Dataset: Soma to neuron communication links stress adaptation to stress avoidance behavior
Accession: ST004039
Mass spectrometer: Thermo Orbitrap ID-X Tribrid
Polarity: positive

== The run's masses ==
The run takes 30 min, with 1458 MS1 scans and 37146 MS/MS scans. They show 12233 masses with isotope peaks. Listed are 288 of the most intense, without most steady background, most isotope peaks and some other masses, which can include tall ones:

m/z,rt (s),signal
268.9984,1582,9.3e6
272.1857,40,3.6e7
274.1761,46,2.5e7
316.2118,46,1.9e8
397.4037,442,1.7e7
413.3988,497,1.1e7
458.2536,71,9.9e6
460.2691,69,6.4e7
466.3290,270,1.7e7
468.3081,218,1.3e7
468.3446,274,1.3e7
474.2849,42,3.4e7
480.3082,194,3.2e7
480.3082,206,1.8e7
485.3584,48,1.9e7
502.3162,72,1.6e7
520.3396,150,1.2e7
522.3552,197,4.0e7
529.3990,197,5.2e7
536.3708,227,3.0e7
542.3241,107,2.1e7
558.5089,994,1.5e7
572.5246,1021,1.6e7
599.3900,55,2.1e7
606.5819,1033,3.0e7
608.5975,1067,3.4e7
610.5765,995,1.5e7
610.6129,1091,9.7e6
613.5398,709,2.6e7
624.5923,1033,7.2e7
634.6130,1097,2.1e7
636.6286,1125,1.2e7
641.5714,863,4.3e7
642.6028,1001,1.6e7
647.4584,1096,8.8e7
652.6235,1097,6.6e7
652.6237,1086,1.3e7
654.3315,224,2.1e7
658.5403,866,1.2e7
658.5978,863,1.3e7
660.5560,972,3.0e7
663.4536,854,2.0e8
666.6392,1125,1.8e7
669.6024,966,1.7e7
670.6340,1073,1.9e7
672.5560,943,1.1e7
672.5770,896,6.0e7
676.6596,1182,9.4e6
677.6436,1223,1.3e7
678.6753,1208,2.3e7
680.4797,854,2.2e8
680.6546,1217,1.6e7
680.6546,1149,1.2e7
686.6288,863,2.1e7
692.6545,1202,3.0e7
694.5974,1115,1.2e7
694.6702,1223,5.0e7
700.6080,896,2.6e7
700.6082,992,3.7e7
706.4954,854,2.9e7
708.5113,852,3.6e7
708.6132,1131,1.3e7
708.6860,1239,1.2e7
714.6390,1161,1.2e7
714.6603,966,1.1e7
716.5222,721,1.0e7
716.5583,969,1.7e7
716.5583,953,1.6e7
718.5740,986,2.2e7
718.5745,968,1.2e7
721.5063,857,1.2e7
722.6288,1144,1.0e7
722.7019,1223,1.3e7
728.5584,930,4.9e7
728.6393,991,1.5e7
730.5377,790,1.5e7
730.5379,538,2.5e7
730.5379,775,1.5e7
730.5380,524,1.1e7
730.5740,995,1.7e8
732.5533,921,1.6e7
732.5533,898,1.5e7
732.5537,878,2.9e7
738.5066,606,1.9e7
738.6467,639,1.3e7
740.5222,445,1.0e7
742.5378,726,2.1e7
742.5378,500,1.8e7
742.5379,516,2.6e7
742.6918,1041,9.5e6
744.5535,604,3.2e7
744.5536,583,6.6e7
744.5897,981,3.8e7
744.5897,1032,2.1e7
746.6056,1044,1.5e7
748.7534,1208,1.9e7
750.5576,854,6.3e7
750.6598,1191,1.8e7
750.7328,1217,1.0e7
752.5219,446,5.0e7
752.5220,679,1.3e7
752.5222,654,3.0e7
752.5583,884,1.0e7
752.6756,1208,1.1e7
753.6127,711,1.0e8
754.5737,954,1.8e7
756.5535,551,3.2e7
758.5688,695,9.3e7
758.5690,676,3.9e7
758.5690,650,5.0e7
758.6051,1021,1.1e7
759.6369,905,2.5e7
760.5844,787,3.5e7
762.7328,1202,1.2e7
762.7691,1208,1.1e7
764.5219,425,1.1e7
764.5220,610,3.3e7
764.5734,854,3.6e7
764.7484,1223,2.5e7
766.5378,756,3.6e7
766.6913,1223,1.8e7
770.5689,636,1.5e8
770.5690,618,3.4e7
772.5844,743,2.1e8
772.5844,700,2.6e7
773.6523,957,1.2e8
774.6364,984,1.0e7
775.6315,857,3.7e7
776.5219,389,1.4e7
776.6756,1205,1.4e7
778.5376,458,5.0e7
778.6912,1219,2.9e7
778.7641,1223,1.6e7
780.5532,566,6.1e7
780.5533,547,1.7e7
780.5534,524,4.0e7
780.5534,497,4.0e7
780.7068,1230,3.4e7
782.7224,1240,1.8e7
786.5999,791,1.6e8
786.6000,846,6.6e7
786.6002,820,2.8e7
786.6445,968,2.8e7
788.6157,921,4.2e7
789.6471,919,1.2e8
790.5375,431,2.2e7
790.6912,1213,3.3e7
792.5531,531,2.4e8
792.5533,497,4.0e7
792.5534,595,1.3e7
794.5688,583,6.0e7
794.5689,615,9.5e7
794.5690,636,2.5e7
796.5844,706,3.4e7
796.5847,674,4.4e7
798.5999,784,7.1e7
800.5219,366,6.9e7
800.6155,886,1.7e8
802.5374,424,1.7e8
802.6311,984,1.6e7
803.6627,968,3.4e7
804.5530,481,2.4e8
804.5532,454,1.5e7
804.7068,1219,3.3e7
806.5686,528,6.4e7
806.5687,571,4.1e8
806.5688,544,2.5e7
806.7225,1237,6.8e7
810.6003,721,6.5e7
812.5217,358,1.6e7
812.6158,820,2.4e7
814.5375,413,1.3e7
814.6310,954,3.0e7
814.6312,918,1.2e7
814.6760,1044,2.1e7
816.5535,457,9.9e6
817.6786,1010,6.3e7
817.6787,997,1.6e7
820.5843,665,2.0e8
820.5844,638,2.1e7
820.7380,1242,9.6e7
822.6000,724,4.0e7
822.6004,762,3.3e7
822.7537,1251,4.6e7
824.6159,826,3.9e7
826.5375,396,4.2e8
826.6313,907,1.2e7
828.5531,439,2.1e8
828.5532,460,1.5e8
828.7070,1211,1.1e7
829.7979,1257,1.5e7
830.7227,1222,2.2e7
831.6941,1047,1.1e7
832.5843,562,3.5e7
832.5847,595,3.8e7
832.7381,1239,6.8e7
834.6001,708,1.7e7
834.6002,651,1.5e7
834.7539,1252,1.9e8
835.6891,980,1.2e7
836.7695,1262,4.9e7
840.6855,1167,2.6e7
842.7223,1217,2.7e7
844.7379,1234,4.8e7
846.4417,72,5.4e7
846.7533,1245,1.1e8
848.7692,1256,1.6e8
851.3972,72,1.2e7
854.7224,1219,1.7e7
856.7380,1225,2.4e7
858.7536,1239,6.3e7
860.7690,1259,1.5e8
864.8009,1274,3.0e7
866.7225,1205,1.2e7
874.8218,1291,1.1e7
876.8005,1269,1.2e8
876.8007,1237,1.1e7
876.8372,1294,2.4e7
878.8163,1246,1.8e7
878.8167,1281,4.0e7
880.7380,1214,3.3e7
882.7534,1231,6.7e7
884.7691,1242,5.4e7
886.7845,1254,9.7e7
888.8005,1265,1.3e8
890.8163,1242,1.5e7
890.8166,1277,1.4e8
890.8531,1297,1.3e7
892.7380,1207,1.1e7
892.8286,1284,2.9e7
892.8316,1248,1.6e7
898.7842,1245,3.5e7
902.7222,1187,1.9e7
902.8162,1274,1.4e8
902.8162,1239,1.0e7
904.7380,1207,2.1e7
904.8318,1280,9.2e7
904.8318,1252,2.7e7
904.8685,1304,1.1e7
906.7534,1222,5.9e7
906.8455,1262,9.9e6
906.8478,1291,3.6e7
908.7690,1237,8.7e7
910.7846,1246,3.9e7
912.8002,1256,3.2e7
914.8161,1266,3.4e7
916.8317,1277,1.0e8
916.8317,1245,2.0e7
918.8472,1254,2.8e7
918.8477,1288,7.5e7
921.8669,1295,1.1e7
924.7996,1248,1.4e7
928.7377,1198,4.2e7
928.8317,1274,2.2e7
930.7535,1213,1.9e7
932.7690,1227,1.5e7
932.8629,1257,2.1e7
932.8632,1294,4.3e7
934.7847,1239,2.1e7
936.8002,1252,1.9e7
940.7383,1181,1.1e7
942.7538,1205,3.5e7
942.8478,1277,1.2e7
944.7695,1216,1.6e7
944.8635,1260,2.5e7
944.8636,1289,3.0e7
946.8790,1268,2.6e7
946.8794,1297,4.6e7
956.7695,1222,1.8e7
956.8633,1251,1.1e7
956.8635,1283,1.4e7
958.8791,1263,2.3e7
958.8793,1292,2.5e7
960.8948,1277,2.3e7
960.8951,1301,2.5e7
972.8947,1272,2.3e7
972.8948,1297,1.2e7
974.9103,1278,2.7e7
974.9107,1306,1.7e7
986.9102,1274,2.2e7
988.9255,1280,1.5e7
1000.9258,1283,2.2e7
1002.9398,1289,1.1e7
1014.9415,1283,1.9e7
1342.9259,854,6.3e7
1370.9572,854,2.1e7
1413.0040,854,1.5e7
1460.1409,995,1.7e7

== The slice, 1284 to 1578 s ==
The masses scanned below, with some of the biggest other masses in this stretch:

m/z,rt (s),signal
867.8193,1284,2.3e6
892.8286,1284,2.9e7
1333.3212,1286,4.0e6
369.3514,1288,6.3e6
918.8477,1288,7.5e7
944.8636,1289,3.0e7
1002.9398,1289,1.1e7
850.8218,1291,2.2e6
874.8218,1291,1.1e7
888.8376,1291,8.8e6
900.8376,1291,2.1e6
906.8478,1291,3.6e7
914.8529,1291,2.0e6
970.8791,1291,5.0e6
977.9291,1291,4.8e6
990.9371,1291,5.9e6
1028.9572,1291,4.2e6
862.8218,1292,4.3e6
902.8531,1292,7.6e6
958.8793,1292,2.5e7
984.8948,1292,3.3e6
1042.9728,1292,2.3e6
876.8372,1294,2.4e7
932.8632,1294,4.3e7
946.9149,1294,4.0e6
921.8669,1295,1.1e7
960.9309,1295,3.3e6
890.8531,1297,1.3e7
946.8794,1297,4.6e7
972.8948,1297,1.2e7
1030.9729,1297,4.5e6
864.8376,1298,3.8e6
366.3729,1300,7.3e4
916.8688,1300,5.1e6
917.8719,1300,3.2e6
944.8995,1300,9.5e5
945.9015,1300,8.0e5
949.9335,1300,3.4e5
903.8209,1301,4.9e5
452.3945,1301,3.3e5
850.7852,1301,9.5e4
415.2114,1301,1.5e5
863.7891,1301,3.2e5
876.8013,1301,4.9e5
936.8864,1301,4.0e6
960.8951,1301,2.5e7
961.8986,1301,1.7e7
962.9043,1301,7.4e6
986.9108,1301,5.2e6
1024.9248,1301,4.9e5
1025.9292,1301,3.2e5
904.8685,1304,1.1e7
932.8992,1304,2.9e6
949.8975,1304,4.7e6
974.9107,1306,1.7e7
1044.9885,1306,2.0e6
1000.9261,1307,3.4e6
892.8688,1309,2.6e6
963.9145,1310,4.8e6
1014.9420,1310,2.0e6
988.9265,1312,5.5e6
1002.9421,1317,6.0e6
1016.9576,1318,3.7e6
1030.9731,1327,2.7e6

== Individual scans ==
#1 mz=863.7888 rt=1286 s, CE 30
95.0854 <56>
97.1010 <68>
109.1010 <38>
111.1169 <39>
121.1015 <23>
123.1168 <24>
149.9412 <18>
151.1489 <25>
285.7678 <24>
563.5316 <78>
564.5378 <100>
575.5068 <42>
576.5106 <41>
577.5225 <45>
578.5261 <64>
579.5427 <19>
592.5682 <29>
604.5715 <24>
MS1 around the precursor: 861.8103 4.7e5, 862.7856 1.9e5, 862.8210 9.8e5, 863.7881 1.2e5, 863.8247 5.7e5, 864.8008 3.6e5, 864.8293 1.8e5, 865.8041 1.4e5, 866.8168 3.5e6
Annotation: Best ion formula, uncertain: C54H104NO6+. What was isolated is the M+1 isotope of that ion. The spectrum may be mixed.

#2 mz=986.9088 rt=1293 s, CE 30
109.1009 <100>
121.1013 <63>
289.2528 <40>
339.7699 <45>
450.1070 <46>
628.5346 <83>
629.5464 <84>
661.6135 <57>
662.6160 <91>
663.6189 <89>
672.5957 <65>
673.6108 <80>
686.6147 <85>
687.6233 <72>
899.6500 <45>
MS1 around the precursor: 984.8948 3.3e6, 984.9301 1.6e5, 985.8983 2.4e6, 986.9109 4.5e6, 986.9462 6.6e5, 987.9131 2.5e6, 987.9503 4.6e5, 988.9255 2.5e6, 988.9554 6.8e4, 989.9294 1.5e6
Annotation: Lipid: TG 60:3 (C63H116O6, [M+NH4]+).
Peak formulas, by exact mass:
- 673.6108 C44H81O4+
- 661.6135 C43H81O4+
- 289.2528 C20H33O+
- 121.1013 C9H13+
- 109.1009 C8H13+

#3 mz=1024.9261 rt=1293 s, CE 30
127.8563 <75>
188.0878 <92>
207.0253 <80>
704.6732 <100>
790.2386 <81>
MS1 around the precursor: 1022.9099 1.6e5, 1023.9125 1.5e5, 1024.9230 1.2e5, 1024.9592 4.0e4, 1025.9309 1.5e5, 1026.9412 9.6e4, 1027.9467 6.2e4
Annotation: The ion is C66H122NO6+. A better scan would help confirm this. Much of the strong signal is not assigned to this ion.

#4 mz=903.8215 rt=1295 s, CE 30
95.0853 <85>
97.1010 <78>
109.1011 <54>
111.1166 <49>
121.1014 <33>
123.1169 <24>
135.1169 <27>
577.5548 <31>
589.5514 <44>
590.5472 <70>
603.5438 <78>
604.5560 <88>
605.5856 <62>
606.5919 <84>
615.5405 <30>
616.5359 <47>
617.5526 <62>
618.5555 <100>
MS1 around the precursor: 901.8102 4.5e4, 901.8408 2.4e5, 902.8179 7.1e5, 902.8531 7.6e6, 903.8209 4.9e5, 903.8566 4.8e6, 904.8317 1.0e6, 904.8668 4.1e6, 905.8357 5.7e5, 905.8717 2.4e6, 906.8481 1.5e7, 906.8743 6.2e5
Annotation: The ion is C57H108NO6+. (p = 0.97) Class: Glycerolipids. What was isolated is the M+1 isotope of that ion. The spectrum may be mixed.

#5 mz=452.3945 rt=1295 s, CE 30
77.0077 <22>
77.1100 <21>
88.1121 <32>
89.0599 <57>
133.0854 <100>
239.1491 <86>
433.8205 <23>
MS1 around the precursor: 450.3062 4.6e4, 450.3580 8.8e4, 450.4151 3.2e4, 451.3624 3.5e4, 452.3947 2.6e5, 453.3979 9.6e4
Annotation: Best ion formula, uncertain: C24H54NO6+. (p = 0.80).
Peak formulas, by exact mass:
- 239.1491 C10H23O6+

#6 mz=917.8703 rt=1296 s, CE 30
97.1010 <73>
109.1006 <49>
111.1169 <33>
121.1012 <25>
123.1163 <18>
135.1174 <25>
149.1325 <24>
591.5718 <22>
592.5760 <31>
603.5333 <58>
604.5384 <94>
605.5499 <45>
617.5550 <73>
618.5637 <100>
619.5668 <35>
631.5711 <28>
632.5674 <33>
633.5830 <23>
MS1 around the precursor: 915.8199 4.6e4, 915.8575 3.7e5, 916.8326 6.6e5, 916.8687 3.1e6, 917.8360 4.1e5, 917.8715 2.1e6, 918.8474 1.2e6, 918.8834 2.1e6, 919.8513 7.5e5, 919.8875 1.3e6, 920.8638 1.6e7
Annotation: The ion is C59H114NO5+. What was isolated is the M+1 isotope of that ion.

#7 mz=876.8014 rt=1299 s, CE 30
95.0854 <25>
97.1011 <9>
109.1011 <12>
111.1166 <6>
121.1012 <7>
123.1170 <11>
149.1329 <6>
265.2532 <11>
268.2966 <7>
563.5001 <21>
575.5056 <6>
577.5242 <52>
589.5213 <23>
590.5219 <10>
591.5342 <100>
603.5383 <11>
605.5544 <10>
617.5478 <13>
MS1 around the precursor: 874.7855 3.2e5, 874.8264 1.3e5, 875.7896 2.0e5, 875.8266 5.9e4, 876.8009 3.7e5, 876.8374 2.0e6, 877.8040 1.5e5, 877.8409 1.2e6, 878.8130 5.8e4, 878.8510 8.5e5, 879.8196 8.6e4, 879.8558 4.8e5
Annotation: Likely formula C55H102O6 ([M+NH4]+, ion C55H106NO6+). (p = 0.98).
Peak formulas, by exact mass:
- 617.5478 C40H73O4+
- 591.5342 C38H71O4+
- 149.1329 C11H17+
- 123.1170 C9H15+
- 121.1012 C9H13+
- 111.1166 C8H15+
- 109.1011 C8H13+
- 97.1011 C7H13+
- 95.0854 C7H11+

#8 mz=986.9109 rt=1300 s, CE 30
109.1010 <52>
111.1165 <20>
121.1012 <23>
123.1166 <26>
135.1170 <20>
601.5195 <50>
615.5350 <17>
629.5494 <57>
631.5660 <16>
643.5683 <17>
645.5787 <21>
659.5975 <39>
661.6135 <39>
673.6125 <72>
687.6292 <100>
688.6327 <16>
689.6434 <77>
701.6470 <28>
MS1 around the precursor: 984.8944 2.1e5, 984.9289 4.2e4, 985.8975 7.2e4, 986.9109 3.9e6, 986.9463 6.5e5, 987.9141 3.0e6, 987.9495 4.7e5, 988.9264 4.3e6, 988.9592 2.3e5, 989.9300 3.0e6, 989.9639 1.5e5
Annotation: Level 3: TG 60:3 | C63H116O6 | [M+NH4]+.
Peak formulas, by exact mass:
- 689.6434 C45H85O4+
- 687.6292 C45H83O4+
- 673.6125 C44H81O4+
- 661.6135 C43H81O4+
- 659.5975 C43H79O4+
- 645.5787 C42H77O4+
- 631.5660 C41H75O4+
- 629.5494 C41H73O4+
- 615.5350 C40H71O4+
- 601.5195 C39H69O4+
- 135.1170 C10H15+
- 123.1166 C9H15+
- 121.1012 C9H13+
- 111.1165 C8H15+
- 109.1010 C8H13+

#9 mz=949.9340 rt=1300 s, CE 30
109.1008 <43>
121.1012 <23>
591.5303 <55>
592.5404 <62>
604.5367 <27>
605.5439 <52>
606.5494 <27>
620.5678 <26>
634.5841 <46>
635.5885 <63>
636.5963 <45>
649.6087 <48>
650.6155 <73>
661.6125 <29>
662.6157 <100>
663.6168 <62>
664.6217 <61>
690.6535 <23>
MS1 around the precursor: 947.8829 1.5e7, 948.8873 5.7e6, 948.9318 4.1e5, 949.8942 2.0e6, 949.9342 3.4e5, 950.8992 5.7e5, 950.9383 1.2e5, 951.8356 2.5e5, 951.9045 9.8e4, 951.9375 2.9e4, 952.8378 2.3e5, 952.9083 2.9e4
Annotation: Low-mass fragments fit 121.1012 C9H13+, 109.1008 C8H13+. No formula scored well. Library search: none. The spectrum may be mixed.

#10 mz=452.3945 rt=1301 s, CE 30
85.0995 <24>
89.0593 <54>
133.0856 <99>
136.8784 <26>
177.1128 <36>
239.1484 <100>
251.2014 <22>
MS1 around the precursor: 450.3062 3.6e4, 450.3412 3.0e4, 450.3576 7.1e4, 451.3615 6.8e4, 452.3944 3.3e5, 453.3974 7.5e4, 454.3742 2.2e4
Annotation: Likely CCCCCCCCCCCCCCOCCOCCOCCOCCOCCO or a close isomer (C24H50O6, [M+NH4]+). (p = 0.72). Class: Organooxygen compounds.
Peak formulas, by exact mass:
- 239.1484 C10H23O6+

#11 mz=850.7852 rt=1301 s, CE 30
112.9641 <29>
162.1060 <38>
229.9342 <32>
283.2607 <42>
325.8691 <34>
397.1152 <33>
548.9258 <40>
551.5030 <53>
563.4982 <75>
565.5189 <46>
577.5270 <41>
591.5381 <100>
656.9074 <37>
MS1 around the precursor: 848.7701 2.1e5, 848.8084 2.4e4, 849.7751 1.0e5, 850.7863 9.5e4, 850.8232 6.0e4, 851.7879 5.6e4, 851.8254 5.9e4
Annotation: The ion is C53H104NO6+.

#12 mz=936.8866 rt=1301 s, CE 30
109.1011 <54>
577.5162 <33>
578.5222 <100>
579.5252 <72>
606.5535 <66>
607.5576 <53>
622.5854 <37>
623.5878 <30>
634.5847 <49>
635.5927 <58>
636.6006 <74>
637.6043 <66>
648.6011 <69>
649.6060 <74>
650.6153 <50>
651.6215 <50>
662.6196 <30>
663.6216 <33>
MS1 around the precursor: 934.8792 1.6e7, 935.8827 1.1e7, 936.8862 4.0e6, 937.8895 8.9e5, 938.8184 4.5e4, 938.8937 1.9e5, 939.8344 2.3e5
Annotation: Best ion formula, uncertain: C59H116NO6+. What was isolated is the M+2 isotope of that ion.

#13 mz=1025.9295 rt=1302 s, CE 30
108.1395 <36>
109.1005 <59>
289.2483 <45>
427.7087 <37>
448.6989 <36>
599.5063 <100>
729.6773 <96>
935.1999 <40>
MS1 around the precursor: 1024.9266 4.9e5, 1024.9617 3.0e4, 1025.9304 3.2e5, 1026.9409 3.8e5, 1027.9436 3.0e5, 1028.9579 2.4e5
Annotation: The ion is C66H122NO6+. What was isolated is the M+1 isotope of that ion.

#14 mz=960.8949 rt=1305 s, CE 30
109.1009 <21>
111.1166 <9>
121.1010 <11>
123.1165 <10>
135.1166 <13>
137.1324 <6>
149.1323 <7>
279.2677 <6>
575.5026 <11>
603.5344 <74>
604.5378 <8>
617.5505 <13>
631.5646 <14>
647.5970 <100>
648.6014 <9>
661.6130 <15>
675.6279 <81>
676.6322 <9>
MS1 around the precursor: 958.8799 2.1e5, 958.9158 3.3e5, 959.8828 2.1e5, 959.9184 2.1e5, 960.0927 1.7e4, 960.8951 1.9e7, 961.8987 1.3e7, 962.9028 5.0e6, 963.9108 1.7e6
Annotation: Lipid: TG 58:2 (C61H114O6, [M+NH4]+).
Peak formulas, by exact mass:
- 675.6279 C44H83O4+
- 661.6130 C43H81O4+
- 647.5970 C42H79O4+
- 631.5646 C41H75O4+
- 617.5505 C40H73O4+
- 603.5344 C39H71O4+
- 575.5026 C37H67O4+
- 279.2677 C19H35O+
- 149.1323 C11H17+
- 137.1324 C10H17+
- 135.1166 C10H15+
- 123.1165 C9H15+
- 121.1010 C9H13+
- 111.1166 C8H15+
- 109.1009 C8H13+

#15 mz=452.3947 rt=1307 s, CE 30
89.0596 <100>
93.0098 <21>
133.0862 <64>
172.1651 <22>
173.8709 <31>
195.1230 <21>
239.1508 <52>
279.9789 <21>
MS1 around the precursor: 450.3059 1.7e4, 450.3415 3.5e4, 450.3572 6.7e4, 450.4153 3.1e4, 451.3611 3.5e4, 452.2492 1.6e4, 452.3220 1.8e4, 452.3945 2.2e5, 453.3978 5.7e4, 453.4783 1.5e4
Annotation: [M+NH4]+ of C24H50O6; a weak lead is CCCCCCCCCCCCCCOCCOCCOCCOCCOCCO or something close to it. (p = 0.52).
Peak formulas, by exact mass:
- 195.1230 C8H19O5+

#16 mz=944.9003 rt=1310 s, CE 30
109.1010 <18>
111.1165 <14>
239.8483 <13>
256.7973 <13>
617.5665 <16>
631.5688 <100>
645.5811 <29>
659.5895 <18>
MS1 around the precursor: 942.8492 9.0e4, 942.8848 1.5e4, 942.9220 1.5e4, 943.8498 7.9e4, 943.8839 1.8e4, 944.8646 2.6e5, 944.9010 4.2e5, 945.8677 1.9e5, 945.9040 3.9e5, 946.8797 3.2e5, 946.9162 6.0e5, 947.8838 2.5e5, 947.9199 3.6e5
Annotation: Best ion formula, uncertain: C61H118NO5+.

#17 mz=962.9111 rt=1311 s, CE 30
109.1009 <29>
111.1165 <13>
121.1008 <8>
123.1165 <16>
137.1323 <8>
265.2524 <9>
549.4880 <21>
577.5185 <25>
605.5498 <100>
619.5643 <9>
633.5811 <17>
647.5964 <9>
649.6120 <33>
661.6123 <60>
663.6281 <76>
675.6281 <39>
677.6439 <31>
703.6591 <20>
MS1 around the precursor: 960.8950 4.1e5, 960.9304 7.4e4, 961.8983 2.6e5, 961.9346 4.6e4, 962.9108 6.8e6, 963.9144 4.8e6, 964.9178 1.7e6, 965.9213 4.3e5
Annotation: Lipid: TG 58:1 (C61H116O6, [M+NH4]+).
Peak formulas, by exact mass:
- 703.6591 C46H87O4+
- 677.6439 C44H85O4+
- 675.6281 C44H83O4+
- 663.6281 C43H83O4+
- 661.6123 C43H81O4+
- 649.6120 C42H81O4+
- 647.5964 C42H79O4+
- 633.5811 C41H77O4+
- 619.5643 C40H75O4+
- 605.5498 C39H73O4+
- 577.5185 C37H69O4+
- 549.4880 C35H65O4+
- 265.2524 C18H33O+
- 137.1323 C10H17+
- 123.1165 C9H15+
- 121.1008 C9H13+
- 111.1165 C8H15+
- 109.1009 C8H13+

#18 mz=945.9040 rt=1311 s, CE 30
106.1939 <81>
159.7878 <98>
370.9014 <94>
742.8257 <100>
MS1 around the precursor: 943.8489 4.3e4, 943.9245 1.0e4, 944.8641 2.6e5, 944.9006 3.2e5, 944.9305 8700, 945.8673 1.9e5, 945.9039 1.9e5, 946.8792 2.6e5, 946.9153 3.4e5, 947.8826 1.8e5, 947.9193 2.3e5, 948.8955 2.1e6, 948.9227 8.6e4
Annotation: Best ion formula, uncertain: C61H118NO5+. What was isolated is the M+1 isotope of that ion.

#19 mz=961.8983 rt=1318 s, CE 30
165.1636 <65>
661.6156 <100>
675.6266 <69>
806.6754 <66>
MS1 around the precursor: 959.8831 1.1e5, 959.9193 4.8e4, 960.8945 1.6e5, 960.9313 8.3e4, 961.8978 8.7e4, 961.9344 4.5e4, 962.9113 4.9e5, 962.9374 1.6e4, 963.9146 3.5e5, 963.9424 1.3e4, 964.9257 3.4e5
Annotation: The ion is C61H118NO6+. What was isolated is the M+1 isotope of that ion.

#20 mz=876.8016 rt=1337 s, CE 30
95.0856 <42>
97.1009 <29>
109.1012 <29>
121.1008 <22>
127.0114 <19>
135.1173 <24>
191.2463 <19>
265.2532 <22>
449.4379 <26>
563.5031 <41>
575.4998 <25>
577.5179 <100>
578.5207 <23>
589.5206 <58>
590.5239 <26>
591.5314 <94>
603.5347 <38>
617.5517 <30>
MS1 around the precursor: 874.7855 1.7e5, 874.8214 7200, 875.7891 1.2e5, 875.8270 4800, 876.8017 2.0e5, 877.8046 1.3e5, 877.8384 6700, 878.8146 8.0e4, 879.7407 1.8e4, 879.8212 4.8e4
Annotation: triacylglycerol; TG 52:2; C55H102O6; [M+NH4]+.
Peak formulas, by exact mass:
- 603.5347 C39H71O4+
- 577.5179 C37H69O4+
- 563.5031 C36H67O4+
- 135.1173 C10H15+
- 121.1008 C9H13+
- 109.1012 C8H13+
- 97.1009 C7H13+
- 95.0856 C7H11+

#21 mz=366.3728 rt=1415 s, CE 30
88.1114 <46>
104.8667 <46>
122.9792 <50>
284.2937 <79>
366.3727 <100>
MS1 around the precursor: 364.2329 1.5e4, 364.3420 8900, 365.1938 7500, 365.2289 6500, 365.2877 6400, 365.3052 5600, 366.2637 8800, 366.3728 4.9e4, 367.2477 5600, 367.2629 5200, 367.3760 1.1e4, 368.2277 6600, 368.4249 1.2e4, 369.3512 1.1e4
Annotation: The ion is C24H48NO+. (p = 0.91).
Peak formulas, by exact mass:
- 366.3727 C24H48NO+ precursor
- 284.2937 C18H38NO+
- 88.1114 C5H14N+

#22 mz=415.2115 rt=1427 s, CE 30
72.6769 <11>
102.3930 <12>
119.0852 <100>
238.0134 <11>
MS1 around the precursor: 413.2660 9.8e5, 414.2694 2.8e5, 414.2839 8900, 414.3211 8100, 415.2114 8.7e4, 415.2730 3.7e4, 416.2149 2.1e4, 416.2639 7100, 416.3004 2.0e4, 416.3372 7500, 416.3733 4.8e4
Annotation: Best ion formula, uncertain: C24H31O6+. A better scan would help confirm this. (p = 0.88).
Ranked candidates:
- Schizandrin, COc1cc2c(c(OC)c1OC)-c1c(cc(OC)c(OC)c1OC)CC(C)(O)C(C)C2 as [M+H-H2O]+ 21%
- Dimethyldibenzylidene sorbitol, Cc1ccc(C2OC3COC(c4ccc(C)c(C)c4)OC3C(C(O)CO)O2)cc1C as [M+H]+ 4%
- CCc1ccc(C2OC3COC(c4ccc(CC)cc4)OC3C(C(O)CO)O2)cc1 as [M+H]+ 3%
- other 72%
Peak formulas, by exact mass:
- 119.0852 C9H11+

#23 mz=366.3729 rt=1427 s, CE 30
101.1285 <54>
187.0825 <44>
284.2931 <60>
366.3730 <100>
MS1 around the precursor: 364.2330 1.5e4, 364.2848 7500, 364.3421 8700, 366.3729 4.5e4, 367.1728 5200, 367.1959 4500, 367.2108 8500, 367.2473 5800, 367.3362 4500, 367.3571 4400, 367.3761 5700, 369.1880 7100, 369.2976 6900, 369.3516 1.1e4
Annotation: Best ion formula, uncertain: C24H48NO+.

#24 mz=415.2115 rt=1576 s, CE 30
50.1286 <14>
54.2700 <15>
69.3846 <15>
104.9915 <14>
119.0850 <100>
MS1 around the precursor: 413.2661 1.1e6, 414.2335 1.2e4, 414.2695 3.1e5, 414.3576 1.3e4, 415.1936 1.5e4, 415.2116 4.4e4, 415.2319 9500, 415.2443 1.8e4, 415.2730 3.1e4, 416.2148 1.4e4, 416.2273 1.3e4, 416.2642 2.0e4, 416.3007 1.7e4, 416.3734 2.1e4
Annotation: Best ion formula, uncertain: C24H31O6+. A better scan would help confirm this. (p = 0.88) The spectrum may be mixed.
Ranked candidates:
- Schizandrin, COc1cc2c(c(OC)c1OC)-c1c(cc(OC)c(OC)c1OC)CC(C)(O)C(C)C2 as [M+H-H2O]+ 21%
- Dimethyldibenzylidene sorbitol, Cc1ccc(C2OC3COC(c4ccc(C)c(C)c4)OC3C(C(O)CO)O2)cc1C as [M+H]+ 5%
- other 74%
Peak formulas, by exact mass:
- 119.0850 C9H11+

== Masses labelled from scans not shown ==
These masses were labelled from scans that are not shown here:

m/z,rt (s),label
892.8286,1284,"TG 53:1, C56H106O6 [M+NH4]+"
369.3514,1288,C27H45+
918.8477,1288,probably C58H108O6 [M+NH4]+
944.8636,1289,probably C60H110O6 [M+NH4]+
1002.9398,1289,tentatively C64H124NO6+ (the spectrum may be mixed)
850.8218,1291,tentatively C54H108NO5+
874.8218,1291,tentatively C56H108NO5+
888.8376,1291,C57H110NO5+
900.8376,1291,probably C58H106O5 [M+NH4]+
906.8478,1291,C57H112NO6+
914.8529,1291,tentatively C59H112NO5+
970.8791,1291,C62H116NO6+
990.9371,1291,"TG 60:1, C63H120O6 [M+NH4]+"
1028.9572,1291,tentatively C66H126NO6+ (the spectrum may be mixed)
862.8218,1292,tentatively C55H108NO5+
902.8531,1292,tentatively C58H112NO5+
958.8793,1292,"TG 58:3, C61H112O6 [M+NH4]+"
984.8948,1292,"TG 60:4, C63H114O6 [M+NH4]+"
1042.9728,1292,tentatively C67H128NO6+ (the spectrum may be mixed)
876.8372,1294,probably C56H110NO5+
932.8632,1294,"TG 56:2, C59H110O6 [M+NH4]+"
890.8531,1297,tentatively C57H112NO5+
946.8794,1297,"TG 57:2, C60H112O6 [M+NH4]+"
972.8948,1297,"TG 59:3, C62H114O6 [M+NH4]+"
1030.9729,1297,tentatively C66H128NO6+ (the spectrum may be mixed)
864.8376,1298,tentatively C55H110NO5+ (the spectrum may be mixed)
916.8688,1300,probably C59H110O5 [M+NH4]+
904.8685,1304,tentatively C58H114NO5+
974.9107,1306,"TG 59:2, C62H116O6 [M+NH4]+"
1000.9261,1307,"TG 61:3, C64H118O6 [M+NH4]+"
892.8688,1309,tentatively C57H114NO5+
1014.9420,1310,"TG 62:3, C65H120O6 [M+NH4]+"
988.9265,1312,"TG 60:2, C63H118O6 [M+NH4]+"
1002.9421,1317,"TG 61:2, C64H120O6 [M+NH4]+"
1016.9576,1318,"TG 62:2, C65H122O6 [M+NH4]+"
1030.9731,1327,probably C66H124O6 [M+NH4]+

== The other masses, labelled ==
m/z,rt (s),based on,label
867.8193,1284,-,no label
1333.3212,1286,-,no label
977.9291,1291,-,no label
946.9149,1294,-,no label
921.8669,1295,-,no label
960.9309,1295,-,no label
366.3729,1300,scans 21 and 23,C24H48NO+
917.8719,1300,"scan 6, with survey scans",probably an isotope peak of 916.8688
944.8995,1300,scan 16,tentatively C61H118NO5+
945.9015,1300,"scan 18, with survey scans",probably an isotope peak of 944.8995
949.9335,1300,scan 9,no label
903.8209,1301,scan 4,perhaps an isotope peak of C57H108NO6+
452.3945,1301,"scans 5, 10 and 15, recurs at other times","likely CCCCCCCCCCCCCCOCCOCCOCCOCCOCCO or an isomer, C24H50O6 [M+NH4]+, usually a lab contaminant (perhaps background, or a peak's tail)"
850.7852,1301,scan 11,probably C53H104NO6+
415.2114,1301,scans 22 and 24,tentatively C24H31O6+
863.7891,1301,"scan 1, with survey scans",probably an isotope peak of 862.7859
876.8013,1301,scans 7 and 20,"TG 52:2, C55H102O6 [M+NH4]+"
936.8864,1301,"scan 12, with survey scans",probably an isotope peak of 934.8790
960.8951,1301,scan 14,"TG 58:2, C61H114O6 [M+NH4]+"
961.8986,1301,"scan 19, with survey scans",probably an isotope peak of 960.8951
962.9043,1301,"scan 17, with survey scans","probably an isotope peak of 960.8951, and not the ion that its scan alone suggests"
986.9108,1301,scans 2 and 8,"TG 60:3, C63H116O6 [M+NH4]+"
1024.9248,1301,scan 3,probably C66H122NO6+ (the spectrum may be mixed)
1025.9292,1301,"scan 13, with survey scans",probably an isotope peak of 1024.9248
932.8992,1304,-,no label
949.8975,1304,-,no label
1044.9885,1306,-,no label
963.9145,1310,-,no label